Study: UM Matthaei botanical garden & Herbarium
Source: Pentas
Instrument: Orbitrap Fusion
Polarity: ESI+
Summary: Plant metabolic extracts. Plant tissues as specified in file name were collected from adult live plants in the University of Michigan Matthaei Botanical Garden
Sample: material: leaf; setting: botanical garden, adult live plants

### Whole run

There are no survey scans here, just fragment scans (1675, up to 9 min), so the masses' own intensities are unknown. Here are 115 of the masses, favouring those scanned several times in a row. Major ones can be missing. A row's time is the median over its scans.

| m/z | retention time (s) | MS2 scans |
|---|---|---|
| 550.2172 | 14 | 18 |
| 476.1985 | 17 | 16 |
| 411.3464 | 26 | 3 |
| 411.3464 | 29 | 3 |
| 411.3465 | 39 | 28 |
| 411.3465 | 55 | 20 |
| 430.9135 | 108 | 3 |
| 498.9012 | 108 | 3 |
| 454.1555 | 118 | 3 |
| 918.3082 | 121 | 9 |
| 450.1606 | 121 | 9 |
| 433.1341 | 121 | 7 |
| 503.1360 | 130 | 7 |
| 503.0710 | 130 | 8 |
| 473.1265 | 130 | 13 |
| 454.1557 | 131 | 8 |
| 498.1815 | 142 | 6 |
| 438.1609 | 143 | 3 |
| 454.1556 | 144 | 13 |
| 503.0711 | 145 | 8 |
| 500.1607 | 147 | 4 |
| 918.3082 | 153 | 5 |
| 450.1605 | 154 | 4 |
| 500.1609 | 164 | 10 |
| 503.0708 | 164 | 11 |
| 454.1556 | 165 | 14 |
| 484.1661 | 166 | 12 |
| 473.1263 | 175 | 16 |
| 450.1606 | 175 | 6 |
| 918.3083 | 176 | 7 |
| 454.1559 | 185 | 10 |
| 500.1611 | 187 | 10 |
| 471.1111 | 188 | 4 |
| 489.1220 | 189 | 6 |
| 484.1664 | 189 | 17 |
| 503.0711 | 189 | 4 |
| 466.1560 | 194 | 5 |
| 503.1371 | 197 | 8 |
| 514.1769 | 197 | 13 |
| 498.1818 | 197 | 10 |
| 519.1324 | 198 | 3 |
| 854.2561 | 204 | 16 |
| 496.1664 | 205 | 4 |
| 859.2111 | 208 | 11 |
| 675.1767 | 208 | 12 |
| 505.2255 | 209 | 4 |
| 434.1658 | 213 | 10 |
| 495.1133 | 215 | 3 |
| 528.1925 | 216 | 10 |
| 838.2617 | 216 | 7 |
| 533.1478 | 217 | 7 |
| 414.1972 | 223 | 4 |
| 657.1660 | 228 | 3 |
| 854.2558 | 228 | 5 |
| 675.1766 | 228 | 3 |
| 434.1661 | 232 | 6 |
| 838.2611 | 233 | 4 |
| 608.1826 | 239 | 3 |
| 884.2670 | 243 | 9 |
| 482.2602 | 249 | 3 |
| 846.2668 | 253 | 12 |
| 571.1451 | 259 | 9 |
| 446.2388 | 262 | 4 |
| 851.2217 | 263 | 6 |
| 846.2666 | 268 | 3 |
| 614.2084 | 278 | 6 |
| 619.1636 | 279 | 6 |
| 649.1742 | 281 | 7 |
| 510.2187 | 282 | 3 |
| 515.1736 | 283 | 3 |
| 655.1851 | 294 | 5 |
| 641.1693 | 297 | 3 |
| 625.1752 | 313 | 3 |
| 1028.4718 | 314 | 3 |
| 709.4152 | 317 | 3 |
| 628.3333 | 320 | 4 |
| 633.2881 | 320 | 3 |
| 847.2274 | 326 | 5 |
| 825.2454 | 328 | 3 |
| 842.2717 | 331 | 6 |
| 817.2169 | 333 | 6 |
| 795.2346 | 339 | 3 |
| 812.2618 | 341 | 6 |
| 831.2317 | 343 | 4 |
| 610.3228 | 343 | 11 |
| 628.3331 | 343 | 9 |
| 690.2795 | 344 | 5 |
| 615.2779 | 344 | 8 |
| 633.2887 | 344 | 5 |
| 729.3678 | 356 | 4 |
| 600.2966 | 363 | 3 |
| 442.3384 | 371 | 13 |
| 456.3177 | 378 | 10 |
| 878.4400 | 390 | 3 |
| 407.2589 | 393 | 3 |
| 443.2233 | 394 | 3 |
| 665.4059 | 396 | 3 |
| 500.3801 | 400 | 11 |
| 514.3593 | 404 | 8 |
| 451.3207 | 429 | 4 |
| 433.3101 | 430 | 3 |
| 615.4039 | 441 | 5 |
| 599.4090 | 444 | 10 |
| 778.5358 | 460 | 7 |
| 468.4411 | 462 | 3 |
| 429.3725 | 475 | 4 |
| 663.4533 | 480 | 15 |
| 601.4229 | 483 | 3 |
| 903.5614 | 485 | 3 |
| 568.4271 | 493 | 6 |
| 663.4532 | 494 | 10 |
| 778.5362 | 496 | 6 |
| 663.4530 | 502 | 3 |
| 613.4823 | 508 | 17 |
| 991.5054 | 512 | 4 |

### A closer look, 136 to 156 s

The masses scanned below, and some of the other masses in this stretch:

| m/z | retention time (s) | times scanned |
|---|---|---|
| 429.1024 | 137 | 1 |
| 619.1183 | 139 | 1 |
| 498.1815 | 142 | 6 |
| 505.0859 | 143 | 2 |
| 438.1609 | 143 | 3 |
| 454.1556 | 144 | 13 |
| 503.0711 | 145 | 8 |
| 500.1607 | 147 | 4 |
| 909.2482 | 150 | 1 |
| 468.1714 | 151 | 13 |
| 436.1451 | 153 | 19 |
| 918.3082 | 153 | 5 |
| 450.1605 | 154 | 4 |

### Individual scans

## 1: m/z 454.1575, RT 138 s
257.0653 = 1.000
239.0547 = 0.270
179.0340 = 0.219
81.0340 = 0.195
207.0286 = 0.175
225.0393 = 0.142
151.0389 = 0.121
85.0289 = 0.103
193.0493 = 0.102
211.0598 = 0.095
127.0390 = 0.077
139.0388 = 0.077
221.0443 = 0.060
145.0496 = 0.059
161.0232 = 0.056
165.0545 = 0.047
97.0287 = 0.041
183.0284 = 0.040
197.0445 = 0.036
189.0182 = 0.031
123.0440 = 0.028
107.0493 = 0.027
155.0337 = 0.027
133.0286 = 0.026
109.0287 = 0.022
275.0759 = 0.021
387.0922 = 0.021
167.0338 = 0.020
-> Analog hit: Feretoside | COC(=O)C1=COC(OC2OC(CO)C(O)C(O)C2O)C2C(CO)=CC(O)C12 | [M+NH4]+ | delta +31.9898 | +O2. So [M+NH4]+ of C17H24O13. The formula is firmer than the structure.
Fragment ions:
257.0653 = C11H13O7+ (C6H15NO6 lost)
239.0547 = C11H11O6+
225.0393 = C10H9O6+
221.0443 = C11H9O5+
211.0598 = C10H11O5+
207.0286 = C10H7O5+
197.0445 = C9H9O5+
193.0493 = C10H9O4+
179.0340 = C9H7O4+
167.0338 = C8H7O4+
165.0545 = C9H9O3+
161.0232 = C9H5O3+
155.0337 = C7H7O4+
151.0389 = C8H7O3+
145.0496 = C6H9O4+
139.0388 = C7H7O3+
127.0390 = C6H7O3+
123.0440 = C7H7O2+
109.0287 = C6H5O2+
107.0493 = C7H7O+
97.0287 = C5H5O2+
85.0289 = C4H5O2+

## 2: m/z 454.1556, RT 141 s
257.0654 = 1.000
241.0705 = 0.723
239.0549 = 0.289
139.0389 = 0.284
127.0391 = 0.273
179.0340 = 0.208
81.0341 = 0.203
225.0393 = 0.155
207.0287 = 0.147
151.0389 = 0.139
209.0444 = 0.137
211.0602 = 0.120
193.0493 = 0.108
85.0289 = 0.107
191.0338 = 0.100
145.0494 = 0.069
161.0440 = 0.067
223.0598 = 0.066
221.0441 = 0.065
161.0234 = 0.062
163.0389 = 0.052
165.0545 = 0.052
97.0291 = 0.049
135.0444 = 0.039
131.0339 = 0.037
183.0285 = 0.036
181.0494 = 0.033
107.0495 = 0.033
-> Composition C17H28NO13+; not identified further. Estimated probability 1.00.
Fragment ions:
257.0654 = C11H13O7+ (C6H15NO6 lost)
241.0705 = C11H13O6+
239.0549 = C11H11O6+
225.0393 = C10H9O6+
223.0598 = C11H11O5+
221.0441 = C11H9O5+
211.0602 = C10H11O5+
209.0444 = C10H9O5+
207.0287 = C10H7O5+
193.0493 = C10H9O4+
191.0338 = C10H7O4+
179.0340 = C9H7O4+
165.0545 = C9H9O3+
163.0389 = C9H7O3+
161.0440 = C6H9O5+
161.0234 = C9H5O3+
151.0389 = C8H7O3+
145.0494 = C6H9O4+
139.0389 = C7H7O3+
127.0391 = C6H7O3+
97.0291 = C5H5O2+
85.0289 = C4H5O2+
81.0341 = C5H5O+

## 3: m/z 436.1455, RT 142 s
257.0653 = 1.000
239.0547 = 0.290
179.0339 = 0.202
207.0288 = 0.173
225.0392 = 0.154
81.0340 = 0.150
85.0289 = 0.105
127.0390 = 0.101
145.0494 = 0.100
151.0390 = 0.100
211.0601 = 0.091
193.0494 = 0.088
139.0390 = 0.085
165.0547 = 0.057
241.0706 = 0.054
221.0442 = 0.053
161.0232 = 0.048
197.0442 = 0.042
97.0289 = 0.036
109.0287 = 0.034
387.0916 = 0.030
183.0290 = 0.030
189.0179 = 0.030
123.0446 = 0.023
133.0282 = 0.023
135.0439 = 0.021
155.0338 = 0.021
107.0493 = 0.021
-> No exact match. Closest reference: a known compound, COC(=O)C1=COC(OC2OC(CO)C(O)C(O)C2O)C2C(C)CC(=O)C12O ([M+NH4]+ 422.1657), shifted by +13.9793 (+O -H2). Formula C17H22O12, [M+NH4]+. The formula is firmer than the structure.
Fragment ions:
257.0653 = C11H13O7+ (C6H13NO5 lost)
239.0547 = C11H11O6+ (C6H15NO6 lost)
225.0392 = C10H9O6+
221.0442 = C11H9O5+
211.0601 = C10H11O5+
207.0288 = C10H7O5+
193.0494 = C10H9O4+
179.0339 = C9H7O4+
165.0547 = C9H9O3+
161.0232 = C9H5O3+
155.0338 = C7H7O4+
151.0390 = C8H7O3+
145.0494 = C6H9O4+
135.0439 = C8H7O2+
133.0282 = C8H5O2+
127.0390 = C6H7O3+
123.0446 = C7H7O2+
109.0287 = C6H5O2+
107.0493 = C7H7O+
97.0289 = C5H5O2+
85.0289 = C4H5O2+
81.0340 = C5H5O+

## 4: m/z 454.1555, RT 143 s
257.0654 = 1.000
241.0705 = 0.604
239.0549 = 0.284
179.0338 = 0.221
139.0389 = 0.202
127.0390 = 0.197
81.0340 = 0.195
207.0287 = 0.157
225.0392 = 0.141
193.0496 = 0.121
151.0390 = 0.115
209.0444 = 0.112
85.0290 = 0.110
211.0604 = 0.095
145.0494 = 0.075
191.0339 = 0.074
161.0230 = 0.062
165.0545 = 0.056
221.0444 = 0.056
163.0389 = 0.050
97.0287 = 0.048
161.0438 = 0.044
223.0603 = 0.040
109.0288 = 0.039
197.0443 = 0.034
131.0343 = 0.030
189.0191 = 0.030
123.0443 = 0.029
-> Ion C17H28NO13+, likely [M+NH4]+ of C17H24O13; structure open. Estimated probability 0.99.
Fragment ions:
257.0654 = C11H13O7+ (C6H15NO6 lost)
241.0705 = C11H13O6+
239.0549 = C11H11O6+
225.0392 = C10H9O6+
221.0444 = C11H9O5+
211.0604 = C10H11O5+
209.0444 = C10H9O5+
207.0287 = C10H7O5+
193.0496 = C10H9O4+
191.0339 = C10H7O4+
179.0338 = C9H7O4+
165.0545 = C9H9O3+
163.0389 = C9H7O3+
161.0438 = C6H9O5+
161.0230 = C9H5O3+
151.0390 = C8H7O3+
145.0494 = C6H9O4+
139.0389 = C7H7O3+
127.0390 = C6H7O3+
97.0287 = C5H5O2+
85.0290 = C4H5O2+
81.0340 = C5H5O+
Ranked candidates for C17H24O13 [M+NH4]+:
16% COC(=O)C1=COC(OC2OC(CO)C(O)C(O)C2O)C2C1C1OC1C2(O)C(O)O
84% other

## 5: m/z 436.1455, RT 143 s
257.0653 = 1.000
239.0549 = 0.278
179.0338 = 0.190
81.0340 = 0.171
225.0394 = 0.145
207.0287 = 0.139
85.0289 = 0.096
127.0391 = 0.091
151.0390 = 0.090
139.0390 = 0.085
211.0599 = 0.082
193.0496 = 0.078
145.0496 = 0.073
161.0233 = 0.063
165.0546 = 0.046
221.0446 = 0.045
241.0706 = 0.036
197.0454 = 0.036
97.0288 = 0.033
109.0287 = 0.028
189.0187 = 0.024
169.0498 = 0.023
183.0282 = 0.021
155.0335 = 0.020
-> Level 3: related to the [M+NH4]+ ion of 11-Methylforsythide, COC(=O)C1=COC(OC2OC(CO)C(O)C(O)C2O)C2C(C(=O)O)CCC12, with +O -H2 (+13.9793 Da). Ion C17H26NO12+, neutral C17H22O12. The formula is firmer than the structure.
Fragment ions:
257.0653 = C11H13O7+ (C6H13NO5 lost)
239.0549 = C11H11O6+ (C6H15NO6 lost)
225.0394 = C10H9O6+
211.0599 = C10H11O5+
207.0287 = C10H7O5+
193.0496 = C10H9O4+
179.0338 = C9H7O4+
165.0546 = C9H9O3+
161.0233 = C9H5O3+
155.0335 = C7H7O4+
151.0390 = C8H7O3+
145.0496 = C6H9O4+
109.0287 = C6H5O2+
97.0288 = C5H5O2+
85.0289 = C4H5O2+
81.0340 = C5H5O+

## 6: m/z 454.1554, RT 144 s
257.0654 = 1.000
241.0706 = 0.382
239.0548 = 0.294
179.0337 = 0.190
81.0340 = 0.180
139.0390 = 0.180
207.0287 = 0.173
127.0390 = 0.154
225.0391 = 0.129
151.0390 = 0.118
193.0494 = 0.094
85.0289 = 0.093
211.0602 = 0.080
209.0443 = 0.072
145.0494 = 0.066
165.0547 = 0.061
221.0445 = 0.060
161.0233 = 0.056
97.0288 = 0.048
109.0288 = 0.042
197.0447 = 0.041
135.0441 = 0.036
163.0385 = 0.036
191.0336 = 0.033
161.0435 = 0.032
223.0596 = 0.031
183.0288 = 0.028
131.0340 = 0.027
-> Ion C17H28NO13+, likely [M+NH4]+ of C17H24O13; structure open. Estimated probability 0.99.
Fragment ions:
257.0654 = C11H13O7+ (C6H15NO6 lost)
241.0706 = C11H13O6+
239.0548 = C11H11O6+
225.0391 = C10H9O6+
221.0445 = C11H9O5+
211.0602 = C10H11O5+
209.0443 = C10H9O5+
207.0287 = C10H7O5+
197.0447 = C9H9O5+
193.0494 = C10H9O4+
179.0337 = C9H7O4+
165.0547 = C9H9O3+
161.0233 = C9H5O3+
151.0390 = C8H7O3+
145.0494 = C6H9O4+
139.0390 = C7H7O3+
127.0390 = C6H7O3+
109.0288 = C6H5O2+
97.0288 = C5H5O2+
85.0289 = C4H5O2+
81.0340 = C5H5O+
Ranked candidates for C17H24O13 [M+NH4]+:
16% COC(=O)C1=COC(OC2OC(CO)C(O)C(O)C2O)C2C1C1OC1C2(O)C(O)O
84% other

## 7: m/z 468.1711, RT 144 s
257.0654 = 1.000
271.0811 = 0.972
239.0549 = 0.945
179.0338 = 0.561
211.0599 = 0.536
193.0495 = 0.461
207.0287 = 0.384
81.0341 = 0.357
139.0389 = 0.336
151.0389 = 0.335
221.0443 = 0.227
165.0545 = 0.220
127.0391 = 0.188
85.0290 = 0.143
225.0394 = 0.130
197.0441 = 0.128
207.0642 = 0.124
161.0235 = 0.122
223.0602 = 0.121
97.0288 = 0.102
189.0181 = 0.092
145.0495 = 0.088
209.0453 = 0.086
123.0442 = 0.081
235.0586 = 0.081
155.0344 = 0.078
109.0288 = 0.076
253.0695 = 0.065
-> Composition C18H30NO13+; not identified further. Estimated probability 1.00.
Fragment ions:
271.0811 = C12H15O7+ (C6H15NO6 lost)
257.0654 = C11H13O7+
239.0549 = C11H11O6+
225.0394 = C10H9O6+
223.0602 = C11H11O5+
221.0443 = C11H9O5+
211.0599 = C10H11O5+
209.0453 = C10H9O5+
207.0287 = C10H7O5+
197.0441 = C9H9O5+
193.0495 = C10H9O4+
179.0338 = C9H7O4+
165.0545 = C9H9O3+
161.0235 = C9H5O3+
155.0344 = C7H7O4+
151.0389 = C8H7O3+
145.0495 = C6H9O4+
139.0389 = C7H7O3+
127.0391 = C6H7O3+
123.0442 = C7H7O2+
109.0288 = C6H5O2+
97.0288 = C5H5O2+
85.0290 = C4H5O2+
81.0341 = C5H5O+

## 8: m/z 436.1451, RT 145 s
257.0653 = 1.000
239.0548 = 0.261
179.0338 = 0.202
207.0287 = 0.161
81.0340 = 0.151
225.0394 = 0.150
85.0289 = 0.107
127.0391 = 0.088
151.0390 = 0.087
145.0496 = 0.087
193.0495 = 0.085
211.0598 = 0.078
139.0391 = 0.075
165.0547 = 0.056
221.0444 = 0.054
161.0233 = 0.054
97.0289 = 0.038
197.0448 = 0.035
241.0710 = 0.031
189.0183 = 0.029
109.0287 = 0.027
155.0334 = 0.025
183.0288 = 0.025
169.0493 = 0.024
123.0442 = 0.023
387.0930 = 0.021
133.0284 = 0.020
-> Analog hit: a known compound | COC(=O)C1=COC(OC2OC(CO)C(O)C(O)C2O)C2C(C)CC(=O)C12O | [M+NH4]+ | delta +13.9793 | +O -H2. Ion C17H26NO12+, neutral C17H22O12. Treat the relationship as a lead only.
Fragment ions:
257.0653 = C11H13O7+ (C6H13NO5 lost)
239.0548 = C11H11O6+ (C6H15NO6 lost)
225.0394 = C10H9O6+
221.0444 = C11H9O5+
211.0598 = C10H11O5+
207.0287 = C10H7O5+
193.0495 = C10H9O4+
179.0338 = C9H7O4+
165.0547 = C9H9O3+
161.0233 = C9H5O3+
155.0334 = C7H7O4+
151.0390 = C8H7O3+
145.0496 = C6H9O4+
133.0284 = C8H5O2+
127.0391 = C6H7O3+
123.0442 = C7H7O2+
109.0287 = C6H5O2+
97.0289 = C5H5O2+
85.0289 = C4H5O2+
81.0340 = C5H5O+

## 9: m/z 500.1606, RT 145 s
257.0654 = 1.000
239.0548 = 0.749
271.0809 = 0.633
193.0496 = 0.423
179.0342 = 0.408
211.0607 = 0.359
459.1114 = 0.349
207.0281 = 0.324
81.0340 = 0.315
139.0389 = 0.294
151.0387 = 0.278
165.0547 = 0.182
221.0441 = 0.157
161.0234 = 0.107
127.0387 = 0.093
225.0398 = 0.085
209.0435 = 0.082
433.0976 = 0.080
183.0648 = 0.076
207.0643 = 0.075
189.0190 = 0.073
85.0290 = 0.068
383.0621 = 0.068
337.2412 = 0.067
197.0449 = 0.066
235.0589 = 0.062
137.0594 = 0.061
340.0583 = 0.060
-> Composition C18H30NO15+; not identified further. Estimated probability 0.96.
Fragment ions:
433.0976 = C17H21O13+
383.0621 = C16H15O11+
271.0809 = C12H15O7+
257.0654 = C11H13O7+
239.0548 = C11H11O6+
225.0398 = C10H9O6+
221.0441 = C11H9O5+
211.0607 = C10H11O5+
207.0281 = C10H7O5+
197.0449 = C9H9O5+
193.0496 = C10H9O4+
183.0648 = C9H11O4+
179.0342 = C9H7O4+
165.0547 = C9H9O3+
161.0234 = C9H5O3+
151.0387 = C8H7O3+
139.0389 = C7H7O3+
137.0594 = C8H9O2+
127.0387 = C6H7O3+
85.0290 = C4H5O2+
81.0340 = C5H5O+

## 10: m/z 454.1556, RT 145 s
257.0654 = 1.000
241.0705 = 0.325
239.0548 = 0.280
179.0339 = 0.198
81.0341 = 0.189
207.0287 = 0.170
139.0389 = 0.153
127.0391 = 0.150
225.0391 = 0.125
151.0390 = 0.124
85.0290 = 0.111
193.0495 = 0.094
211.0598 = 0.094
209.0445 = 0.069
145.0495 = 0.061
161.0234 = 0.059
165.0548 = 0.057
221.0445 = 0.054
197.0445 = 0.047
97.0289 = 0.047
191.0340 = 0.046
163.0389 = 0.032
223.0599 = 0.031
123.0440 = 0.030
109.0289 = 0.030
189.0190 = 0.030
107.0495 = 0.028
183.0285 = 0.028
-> Ion C17H28NO13+, likely [M+NH4]+ of C17H24O13; structure open. Estimated probability 0.99.
Fragment ions:
257.0654 = C11H13O7+ (C6H15NO6 lost)
241.0705 = C11H13O6+
239.0548 = C11H11O6+
225.0391 = C10H9O6+
221.0445 = C11H9O5+
211.0598 = C10H11O5+
209.0445 = C10H9O5+
207.0287 = C10H7O5+
197.0445 = C9H9O5+
193.0495 = C10H9O4+
191.0340 = C10H7O4+
179.0339 = C9H7O4+
165.0548 = C9H9O3+
161.0234 = C9H5O3+
151.0390 = C8H7O3+
145.0495 = C6H9O4+
139.0389 = C7H7O3+
127.0391 = C6H7O3+
97.0289 = C5H5O2+
85.0290 = C4H5O2+
81.0341 = C5H5O+
Ranked candidates for C17H24O13 [M+NH4]+:
16% COC(=O)C1=COC(OC2OC(CO)C(O)C(O)C2O)C2C1C1OC1C2(O)C(O)O
84% other

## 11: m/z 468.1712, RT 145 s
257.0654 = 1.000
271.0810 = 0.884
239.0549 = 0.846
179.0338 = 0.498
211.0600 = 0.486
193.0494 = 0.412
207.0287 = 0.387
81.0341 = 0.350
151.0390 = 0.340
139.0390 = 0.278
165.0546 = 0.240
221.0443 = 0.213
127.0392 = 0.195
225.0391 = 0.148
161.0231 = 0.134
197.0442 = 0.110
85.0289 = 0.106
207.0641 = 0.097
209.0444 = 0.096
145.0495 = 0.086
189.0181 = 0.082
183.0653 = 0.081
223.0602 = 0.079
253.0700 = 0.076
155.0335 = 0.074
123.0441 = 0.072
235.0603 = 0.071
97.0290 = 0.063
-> Composition C18H30NO13+; not identified further. Estimated probability 1.00.
Fragment ions:
271.0810 = C12H15O7+ (C6H15NO6 lost)
257.0654 = C11H13O7+
253.0700 = C12H13O6+
239.0549 = C11H11O6+
235.0603 = C12H11O5+
225.0391 = C10H9O6+
223.0602 = C11H11O5+
221.0443 = C11H9O5+
211.0600 = C10H11O5+
209.0444 = C10H9O5+
207.0287 = C10H7O5+
197.0442 = C9H9O5+
193.0494 = C10H9O4+
183.0653 = C9H11O4+
179.0338 = C9H7O4+
165.0546 = C9H9O3+
161.0231 = C9H5O3+
155.0335 = C7H7O4+
151.0390 = C8H7O3+
145.0495 = C6H9O4+
139.0390 = C7H7O3+
127.0392 = C6H7O3+
123.0441 = C7H7O2+
97.0290 = C5H5O2+
85.0289 = C4H5O2+
81.0341 = C5H5O+

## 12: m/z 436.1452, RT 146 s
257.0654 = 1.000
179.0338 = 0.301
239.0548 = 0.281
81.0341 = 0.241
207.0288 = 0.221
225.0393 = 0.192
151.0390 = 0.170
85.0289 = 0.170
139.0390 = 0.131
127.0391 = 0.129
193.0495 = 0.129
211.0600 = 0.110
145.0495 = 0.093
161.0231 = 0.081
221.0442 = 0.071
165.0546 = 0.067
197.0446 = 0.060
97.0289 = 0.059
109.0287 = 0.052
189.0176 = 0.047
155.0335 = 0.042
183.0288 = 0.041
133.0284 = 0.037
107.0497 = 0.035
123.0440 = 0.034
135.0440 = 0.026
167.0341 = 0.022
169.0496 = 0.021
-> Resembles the [M+NH4]+ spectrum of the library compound (COC(=O)C1=COC(OC2OC(CO)C(O)C(O)C2O)C2C(C)CC(=O)C12O, m/z 422.1657); the precursor differs by +O -H2. Formula C17H22O12, [M+NH4]+. The formula is firmer than the structure.
Fragment ions:
257.0654 = C11H13O7+ (C6H13NO5 lost)
239.0548 = C11H11O6+ (C6H15NO6 lost)
225.0393 = C10H9O6+
221.0442 = C11H9O5+
211.0600 = C10H11O5+
207.0288 = C10H7O5+
193.0495 = C10H9O4+
179.0338 = C9H7O4+
165.0546 = C9H9O3+
161.0231 = C9H5O3+
155.0335 = C7H7O4+
151.0390 = C8H7O3+
145.0495 = C6H9O4+
135.0440 = C8H7O2+
133.0284 = C8H5O2+
127.0391 = C6H7O3+
123.0440 = C7H7O2+
109.0287 = C6H5O2+
107.0497 = C7H7O+
97.0289 = C5H5O2+
85.0289 = C4H5O2+
81.0341 = C5H5O+

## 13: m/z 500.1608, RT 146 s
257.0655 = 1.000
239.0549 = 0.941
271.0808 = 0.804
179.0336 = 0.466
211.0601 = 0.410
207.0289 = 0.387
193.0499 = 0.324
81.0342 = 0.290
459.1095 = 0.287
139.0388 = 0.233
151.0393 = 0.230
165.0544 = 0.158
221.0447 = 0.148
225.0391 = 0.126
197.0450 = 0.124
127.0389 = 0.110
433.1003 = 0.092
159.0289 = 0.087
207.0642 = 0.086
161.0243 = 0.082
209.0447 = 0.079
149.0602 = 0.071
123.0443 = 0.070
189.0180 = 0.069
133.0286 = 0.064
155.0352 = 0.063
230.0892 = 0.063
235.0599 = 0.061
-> Composition C18H30NO15+; not identified further. Estimated probability 0.96.
Fragment ions:
433.1003 = C17H21O13+
271.0808 = C12H15O7+
257.0655 = C11H13O7+
239.0549 = C11H11O6+
235.0599 = C12H11O5+
225.0391 = C10H9O6+
221.0447 = C11H9O5+
211.0601 = C10H11O5+
209.0447 = C10H9O5+
207.0289 = C10H7O5+
197.0450 = C9H9O5+
193.0499 = C10H9O4+
179.0336 = C9H7O4+
165.0544 = C9H9O3+
161.0243 = C9H5O3+
159.0289 = C6H7O5+
151.0393 = C8H7O3+
149.0602 = C9H9O2+
139.0388 = C7H7O3+
133.0286 = C8H5O2+
127.0389 = C6H7O3+
123.0443 = C7H7O2+
81.0342 = C5H5O+

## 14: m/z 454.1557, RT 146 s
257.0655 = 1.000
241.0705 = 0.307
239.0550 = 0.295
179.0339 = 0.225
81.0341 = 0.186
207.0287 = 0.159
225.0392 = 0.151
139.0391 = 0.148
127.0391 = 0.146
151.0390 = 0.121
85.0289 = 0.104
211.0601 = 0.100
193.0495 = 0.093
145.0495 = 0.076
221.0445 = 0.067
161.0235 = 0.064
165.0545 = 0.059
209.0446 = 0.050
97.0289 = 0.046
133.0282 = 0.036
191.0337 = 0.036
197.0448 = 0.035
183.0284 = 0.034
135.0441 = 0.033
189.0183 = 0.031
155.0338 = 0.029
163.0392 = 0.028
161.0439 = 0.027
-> Ion C17H28NO13+, likely [M+NH4]+ of C17H24O13; structure open. Estimated probability 0.99.
Fragment ions:
257.0655 = C11H13O7+ (C6H15NO6 lost)
241.0705 = C11H13O6+
239.0550 = C11H11O6+
225.0392 = C10H9O6+
221.0445 = C11H9O5+
211.0601 = C10H11O5+
209.0446 = C10H9O5+
207.0287 = C10H7O5+
193.0495 = C10H9O4+
179.0339 = C9H7O4+
165.0545 = C9H9O3+
161.0235 = C9H5O3+
151.0390 = C8H7O3+
145.0495 = C6H9O4+
139.0391 = C7H7O3+
127.0391 = C6H7O3+
97.0289 = C5H5O2+
85.0289 = C4H5O2+
81.0341 = C5H5O+
Ranked candidates for C17H24O13 [M+NH4]+:
16% COC(=O)C1=COC(OC2OC(CO)C(O)C(O)C2O)C2C1C1OC1C2(O)C(O)O
84% other

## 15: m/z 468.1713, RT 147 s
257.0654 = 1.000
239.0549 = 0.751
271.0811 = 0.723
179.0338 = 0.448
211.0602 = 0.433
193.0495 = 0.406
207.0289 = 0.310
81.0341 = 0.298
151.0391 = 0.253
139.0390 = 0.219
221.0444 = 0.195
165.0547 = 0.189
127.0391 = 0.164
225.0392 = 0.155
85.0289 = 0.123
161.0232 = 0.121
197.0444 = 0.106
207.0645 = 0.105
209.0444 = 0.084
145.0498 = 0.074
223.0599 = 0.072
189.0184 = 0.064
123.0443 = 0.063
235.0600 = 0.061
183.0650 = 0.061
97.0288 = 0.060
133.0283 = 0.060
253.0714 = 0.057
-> Composition C18H30NO13+; not identified further. Estimated probability 1.00.
Fragment ions:
271.0811 = C12H15O7+ (C6H15NO6 lost)
257.0654 = C11H13O7+
253.0714 = C12H13O6+
239.0549 = C11H11O6+
235.0600 = C12H11O5+
225.0392 = C10H9O6+
223.0599 = C11H11O5+
221.0444 = C11H9O5+
211.0602 = C10H11O5+
209.0444 = C10H9O5+
207.0645 = C11H11O4+
207.0289 = C10H7O5+
197.0444 = C9H9O5+
193.0495 = C10H9O4+
183.0650 = C9H11O4+
179.0338 = C9H7O4+
165.0547 = C9H9O3+
161.0232 = C9H5O3+
151.0391 = C8H7O3+
145.0498 = C6H9O4+
139.0390 = C7H7O3+
133.0283 = C8H5O2+
127.0391 = C6H7O3+
123.0443 = C7H7O2+
97.0288 = C5H5O2+
85.0289 = C4H5O2+
81.0341 = C5H5O+

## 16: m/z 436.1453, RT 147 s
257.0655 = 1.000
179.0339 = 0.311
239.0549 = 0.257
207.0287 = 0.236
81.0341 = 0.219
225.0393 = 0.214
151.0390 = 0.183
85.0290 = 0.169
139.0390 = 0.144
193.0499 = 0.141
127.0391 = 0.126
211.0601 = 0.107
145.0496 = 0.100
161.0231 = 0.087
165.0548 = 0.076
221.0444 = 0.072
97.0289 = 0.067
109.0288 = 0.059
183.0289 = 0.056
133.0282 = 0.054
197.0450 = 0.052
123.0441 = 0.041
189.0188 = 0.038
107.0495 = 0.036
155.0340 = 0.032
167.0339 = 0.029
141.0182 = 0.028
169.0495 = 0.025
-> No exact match. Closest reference: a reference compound, COC(=O)C1=COC(OC2OC(CO)C(O)C(O)C2O)C2C(C)CC(=O)C12O ([M+NH4]+ 422.1657), shifted by +13.9793 (+O -H2). Likely C17H22O12, observed as [M+NH4]+. Treat the relationship as a lead only.
Fragment ions:
257.0655 = C11H13O7+ (C6H13NO5 lost)
239.0549 = C11H11O6+ (C6H15NO6 lost)
225.0393 = C10H9O6+
221.0444 = C11H9O5+
211.0601 = C10H11O5+
207.0287 = C10H7O5+
193.0499 = C10H9O4+
179.0339 = C9H7O4+
165.0548 = C9H9O3+
161.0231 = C9H5O3+
155.0340 = C7H7O4+
151.0390 = C8H7O3+
145.0496 = C6H9O4+
141.0182 = C6H5O4+
133.0282 = C8H5O2+
127.0391 = C6H7O3+
123.0441 = C7H7O2+
109.0288 = C6H5O2+
107.0495 = C7H7O+
97.0289 = C5H5O2+
85.0290 = C4H5O2+
81.0341 = C5H5O+

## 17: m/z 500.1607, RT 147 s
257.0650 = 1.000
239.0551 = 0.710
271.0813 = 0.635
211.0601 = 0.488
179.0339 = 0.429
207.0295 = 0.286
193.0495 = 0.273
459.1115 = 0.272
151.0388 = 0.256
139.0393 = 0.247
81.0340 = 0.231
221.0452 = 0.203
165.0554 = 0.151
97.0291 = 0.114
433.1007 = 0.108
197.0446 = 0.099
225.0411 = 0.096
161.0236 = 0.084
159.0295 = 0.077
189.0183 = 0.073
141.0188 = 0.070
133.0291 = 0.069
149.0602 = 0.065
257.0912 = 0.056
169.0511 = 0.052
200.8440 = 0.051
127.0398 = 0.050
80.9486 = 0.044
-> Composition C18H30NO15+; not identified further. Estimated probability 0.96.
Fragment ions:
271.0813 = C12H15O7+
257.0650 = C11H13O7+
239.0551 = C11H11O6+
221.0452 = C11H9O5+
211.0601 = C10H11O5+
207.0295 = C10H7O5+
197.0446 = C9H9O5+
193.0495 = C10H9O4+
179.0339 = C9H7O4+
165.0554 = C9H9O3+
161.0236 = C9H5O3+
159.0295 = C6H7O5+
151.0388 = C8H7O3+
149.0602 = C9H9O2+
141.0188 = C6H5O4+
139.0393 = C7H7O3+
133.0291 = C8H5O2+
127.0398 = C6H7O3+
97.0291 = C5H5O2+
81.0340 = C5H5O+

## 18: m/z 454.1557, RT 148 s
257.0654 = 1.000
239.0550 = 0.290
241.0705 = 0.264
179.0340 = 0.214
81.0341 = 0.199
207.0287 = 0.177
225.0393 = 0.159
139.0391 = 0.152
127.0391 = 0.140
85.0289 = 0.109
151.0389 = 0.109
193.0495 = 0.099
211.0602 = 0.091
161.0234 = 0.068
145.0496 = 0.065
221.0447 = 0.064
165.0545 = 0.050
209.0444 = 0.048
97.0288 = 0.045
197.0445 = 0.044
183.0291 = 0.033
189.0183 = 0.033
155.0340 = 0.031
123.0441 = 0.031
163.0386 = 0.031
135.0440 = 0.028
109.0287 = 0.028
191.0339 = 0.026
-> Ion C17H28NO13+, likely [M+NH4]+ of C17H24O13; structure open. Estimated probability 0.99.
Fragment ions:
257.0654 = C11H13O7+ (C6H15NO6 lost)
241.0705 = C11H13O6+
239.0550 = C11H11O6+
225.0393 = C10H9O6+
221.0447 = C11H9O5+
211.0602 = C10H11O5+
209.0444 = C10H9O5+
207.0287 = C10H7O5+
197.0445 = C9H9O5+
193.0495 = C10H9O4+
179.0340 = C9H7O4+
165.0545 = C9H9O3+
161.0234 = C9H5O3+
151.0389 = C8H7O3+
145.0496 = C6H9O4+
139.0391 = C7H7O3+
127.0391 = C6H7O3+
97.0288 = C5H5O2+
85.0289 = C4H5O2+
81.0341 = C5H5O+
Ranked candidates for C17H24O13 [M+NH4]+:
16% COC(=O)C1=COC(OC2OC(CO)C(O)C(O)C2O)C2C1C1OC1C2(O)C(O)O
84% other

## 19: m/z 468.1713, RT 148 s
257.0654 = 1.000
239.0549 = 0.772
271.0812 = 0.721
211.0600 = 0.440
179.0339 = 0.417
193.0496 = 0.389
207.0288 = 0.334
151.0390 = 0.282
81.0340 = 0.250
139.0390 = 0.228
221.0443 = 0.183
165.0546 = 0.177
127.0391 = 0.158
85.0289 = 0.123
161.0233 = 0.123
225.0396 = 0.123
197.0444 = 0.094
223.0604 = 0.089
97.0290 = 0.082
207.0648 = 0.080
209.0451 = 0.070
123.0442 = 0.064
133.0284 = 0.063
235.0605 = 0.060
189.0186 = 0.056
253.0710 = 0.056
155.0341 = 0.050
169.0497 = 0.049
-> Composition C18H30NO13+; not identified further. Estimated probability 1.00.
Fragment ions:
271.0812 = C12H15O7+ (C6H15NO6 lost)
257.0654 = C11H13O7+
253.0710 = C12H13O6+
239.0549 = C11H11O6+
235.0605 = C12H11O5+
225.0396 = C10H9O6+
223.0604 = C11H11O5+
221.0443 = C11H9O5+
211.0600 = C10H11O5+
209.0451 = C10H9O5+
207.0648 = C11H11O4+
207.0288 = C10H7O5+
197.0444 = C9H9O5+
193.0496 = C10H9O4+
179.0339 = C9H7O4+
169.0497 = C8H9O4+
165.0546 = C9H9O3+
161.0233 = C9H5O3+
155.0341 = C7H7O4+
151.0390 = C8H7O3+
139.0390 = C7H7O3+
133.0284 = C8H5O2+
127.0391 = C6H7O3+
123.0442 = C7H7O2+
97.0290 = C5H5O2+
85.0289 = C4H5O2+
81.0340 = C5H5O+

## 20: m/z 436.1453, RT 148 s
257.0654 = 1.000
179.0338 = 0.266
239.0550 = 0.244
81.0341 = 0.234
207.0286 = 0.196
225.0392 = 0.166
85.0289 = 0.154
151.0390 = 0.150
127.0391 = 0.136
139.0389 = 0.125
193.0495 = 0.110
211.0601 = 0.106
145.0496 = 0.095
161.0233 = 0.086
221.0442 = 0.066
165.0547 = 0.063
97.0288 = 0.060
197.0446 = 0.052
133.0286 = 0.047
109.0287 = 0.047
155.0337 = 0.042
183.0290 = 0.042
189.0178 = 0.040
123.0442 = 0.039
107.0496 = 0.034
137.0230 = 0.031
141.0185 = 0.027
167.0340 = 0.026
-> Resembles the [M+NH4]+ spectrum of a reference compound (COC(=O)C1=COC(OC2OC(CO)C(O)C(O)C2O)C2C(C)CC(=O)C12O, m/z 422.1657); the precursor differs by +O -H2. So [M+NH4]+ of C17H22O12. The scaffold is a hypothesis.
Fragment ions:
257.0654 = C11H13O7+ (C6H13NO5 lost)
239.0550 = C11H11O6+ (C6H15NO6 lost)
225.0392 = C10H9O6+
221.0442 = C11H9O5+
211.0601 = C10H11O5+
207.0286 = C10H7O5+
193.0495 = C10H9O4+
179.0338 = C9H7O4+
165.0547 = C9H9O3+
161.0233 = C9H5O3+
155.0337 = C7H7O4+
151.0390 = C8H7O3+
145.0496 = C6H9O4+
141.0185 = C6H5O4+
137.0230 = C7H5O3+
133.0286 = C8H5O2+
127.0391 = C6H7O3+
123.0442 = C7H7O2+
109.0287 = C6H5O2+
107.0496 = C7H7O+
97.0288 = C5H5O2+
85.0289 = C4H5O2+
81.0341 = C5H5O+

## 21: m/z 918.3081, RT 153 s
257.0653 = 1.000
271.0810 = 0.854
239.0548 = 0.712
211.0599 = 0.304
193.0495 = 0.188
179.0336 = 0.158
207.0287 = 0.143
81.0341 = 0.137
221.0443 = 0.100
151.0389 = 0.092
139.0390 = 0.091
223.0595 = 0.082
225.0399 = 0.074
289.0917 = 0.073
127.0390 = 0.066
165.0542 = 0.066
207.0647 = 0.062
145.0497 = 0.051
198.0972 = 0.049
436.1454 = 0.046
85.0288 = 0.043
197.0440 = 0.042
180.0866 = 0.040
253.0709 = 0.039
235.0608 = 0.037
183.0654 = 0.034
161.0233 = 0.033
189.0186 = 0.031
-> Ion C36H56NO26+, likely [2M+NH4]+ of C18H26O13; structure open. This ion alone may not settle the call. Estimated probability 0.88.
Fragment ions:
436.1454 = C17H26NO12+
289.0917 = C12H17O8+
271.0810 = C12H15O7+
257.0653 = C11H13O7+
239.0548 = C11H11O6+
225.0399 = C10H9O6+
223.0595 = C11H11O5+
221.0443 = C11H9O5+
211.0599 = C10H11O5+
207.0647 = C11H11O4+
207.0287 = C10H7O5+
198.0972 = C6H16NO6+
197.0440 = C9H9O5+
193.0495 = C10H9O4+
180.0866 = C6H14NO5+
179.0336 = C9H7O4+
165.0542 = C9H9O3+
151.0389 = C8H7O3+
145.0497 = C6H9O4+
139.0390 = C7H7O3+
127.0390 = C6H7O3+
85.0288 = C4H5O2+
81.0341 = C5H5O+

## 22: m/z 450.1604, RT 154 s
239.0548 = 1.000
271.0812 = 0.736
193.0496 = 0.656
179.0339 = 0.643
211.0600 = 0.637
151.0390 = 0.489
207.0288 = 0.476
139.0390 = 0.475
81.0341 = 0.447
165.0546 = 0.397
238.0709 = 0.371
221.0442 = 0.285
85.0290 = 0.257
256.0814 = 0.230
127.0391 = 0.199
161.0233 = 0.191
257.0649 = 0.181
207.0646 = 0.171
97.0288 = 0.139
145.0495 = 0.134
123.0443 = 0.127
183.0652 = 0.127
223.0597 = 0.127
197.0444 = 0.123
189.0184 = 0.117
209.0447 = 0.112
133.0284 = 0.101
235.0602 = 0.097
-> Composition C18H28NO12+; not identified further. Estimated probability 0.98.
Fragment ions:
271.0812 = C12H15O7+ (C6H13NO5 lost)
257.0649 = C11H13O7+ (C7H15NO5 lost)
256.0814 = C11H14NO6+ (C7H14O6 lost)
239.0548 = C11H11O6+
238.0709 = C11H12NO5+
235.0602 = C12H11O5+
223.0597 = C11H11O5+
221.0442 = C11H9O5+
211.0600 = C10H11O5+
209.0447 = C10H9O5+
207.0646 = C11H11O4+
207.0288 = C10H7O5+
197.0444 = C9H9O5+
193.0496 = C10H9O4+
183.0652 = C9H11O4+
179.0339 = C9H7O4+
165.0546 = C9H9O3+
161.0233 = C9H5O3+
151.0390 = C8H7O3+
145.0495 = C6H9O4+
139.0390 = C7H7O3+
133.0284 = C8H5O2+
127.0391 = C6H7O3+
123.0443 = C7H7O2+
97.0288 = C5H5O2+
85.0290 = C4H5O2+
81.0341 = C5H5O+

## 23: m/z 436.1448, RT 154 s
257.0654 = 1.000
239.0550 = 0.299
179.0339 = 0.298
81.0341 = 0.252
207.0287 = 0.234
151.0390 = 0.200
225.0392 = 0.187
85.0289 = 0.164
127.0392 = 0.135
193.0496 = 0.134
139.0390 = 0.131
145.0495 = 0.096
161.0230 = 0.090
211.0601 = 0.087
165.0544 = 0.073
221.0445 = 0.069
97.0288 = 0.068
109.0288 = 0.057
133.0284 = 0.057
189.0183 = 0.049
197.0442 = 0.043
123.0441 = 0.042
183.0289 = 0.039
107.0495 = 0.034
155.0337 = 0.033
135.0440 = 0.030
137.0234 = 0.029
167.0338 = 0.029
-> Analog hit: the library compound | COC(=O)C1=COC(OC2OC(CO)C(O)C(O)C2O)C2C(C)CC(=O)C12O | [M+NH4]+ | delta +13.9793 | +O -H2. That gives C17H22O12 ([M+NH4]+). The link is tentative.
Fragment ions:
257.0654 = C11H13O7+ (C6H13NO5 lost)
239.0550 = C11H11O6+ (C6H15NO6 lost)
225.0392 = C10H9O6+
221.0445 = C11H9O5+
211.0601 = C10H11O5+
207.0287 = C10H7O5+
193.0496 = C10H9O4+
179.0339 = C9H7O4+
165.0544 = C9H9O3+
161.0230 = C9H5O3+
155.0337 = C7H7O4+
151.0390 = C8H7O3+
145.0495 = C6H9O4+
137.0234 = C7H5O3+
135.0440 = C8H7O2+
133.0284 = C8H5O2+
127.0392 = C6H7O3+
123.0441 = C7H7O2+
109.0288 = C6H5O2+
107.0495 = C7H7O+
97.0288 = C5H5O2+
85.0289 = C4H5O2+
81.0341 = C5H5O+

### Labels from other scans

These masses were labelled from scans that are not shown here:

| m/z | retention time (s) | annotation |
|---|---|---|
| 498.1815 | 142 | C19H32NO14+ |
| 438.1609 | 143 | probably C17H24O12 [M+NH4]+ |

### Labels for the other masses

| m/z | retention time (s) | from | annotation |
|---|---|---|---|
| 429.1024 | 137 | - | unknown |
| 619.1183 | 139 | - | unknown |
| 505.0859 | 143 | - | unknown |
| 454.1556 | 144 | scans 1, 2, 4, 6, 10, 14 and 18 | probably C17H24O13 [M+NH4]+ |
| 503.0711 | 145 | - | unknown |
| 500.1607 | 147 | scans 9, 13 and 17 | C18H30NO15+ |
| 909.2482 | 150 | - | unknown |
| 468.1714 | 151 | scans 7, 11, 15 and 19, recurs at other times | C18H30NO13+ (perhaps background, or a peak's tail) |
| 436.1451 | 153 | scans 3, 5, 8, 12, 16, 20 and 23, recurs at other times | probably C17H22O12 [M+NH4]+ (perhaps background, or a peak's tail) |
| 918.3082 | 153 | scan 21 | probably C18H26O13 [2M+NH4]+ |
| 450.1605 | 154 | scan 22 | C18H28NO12+ |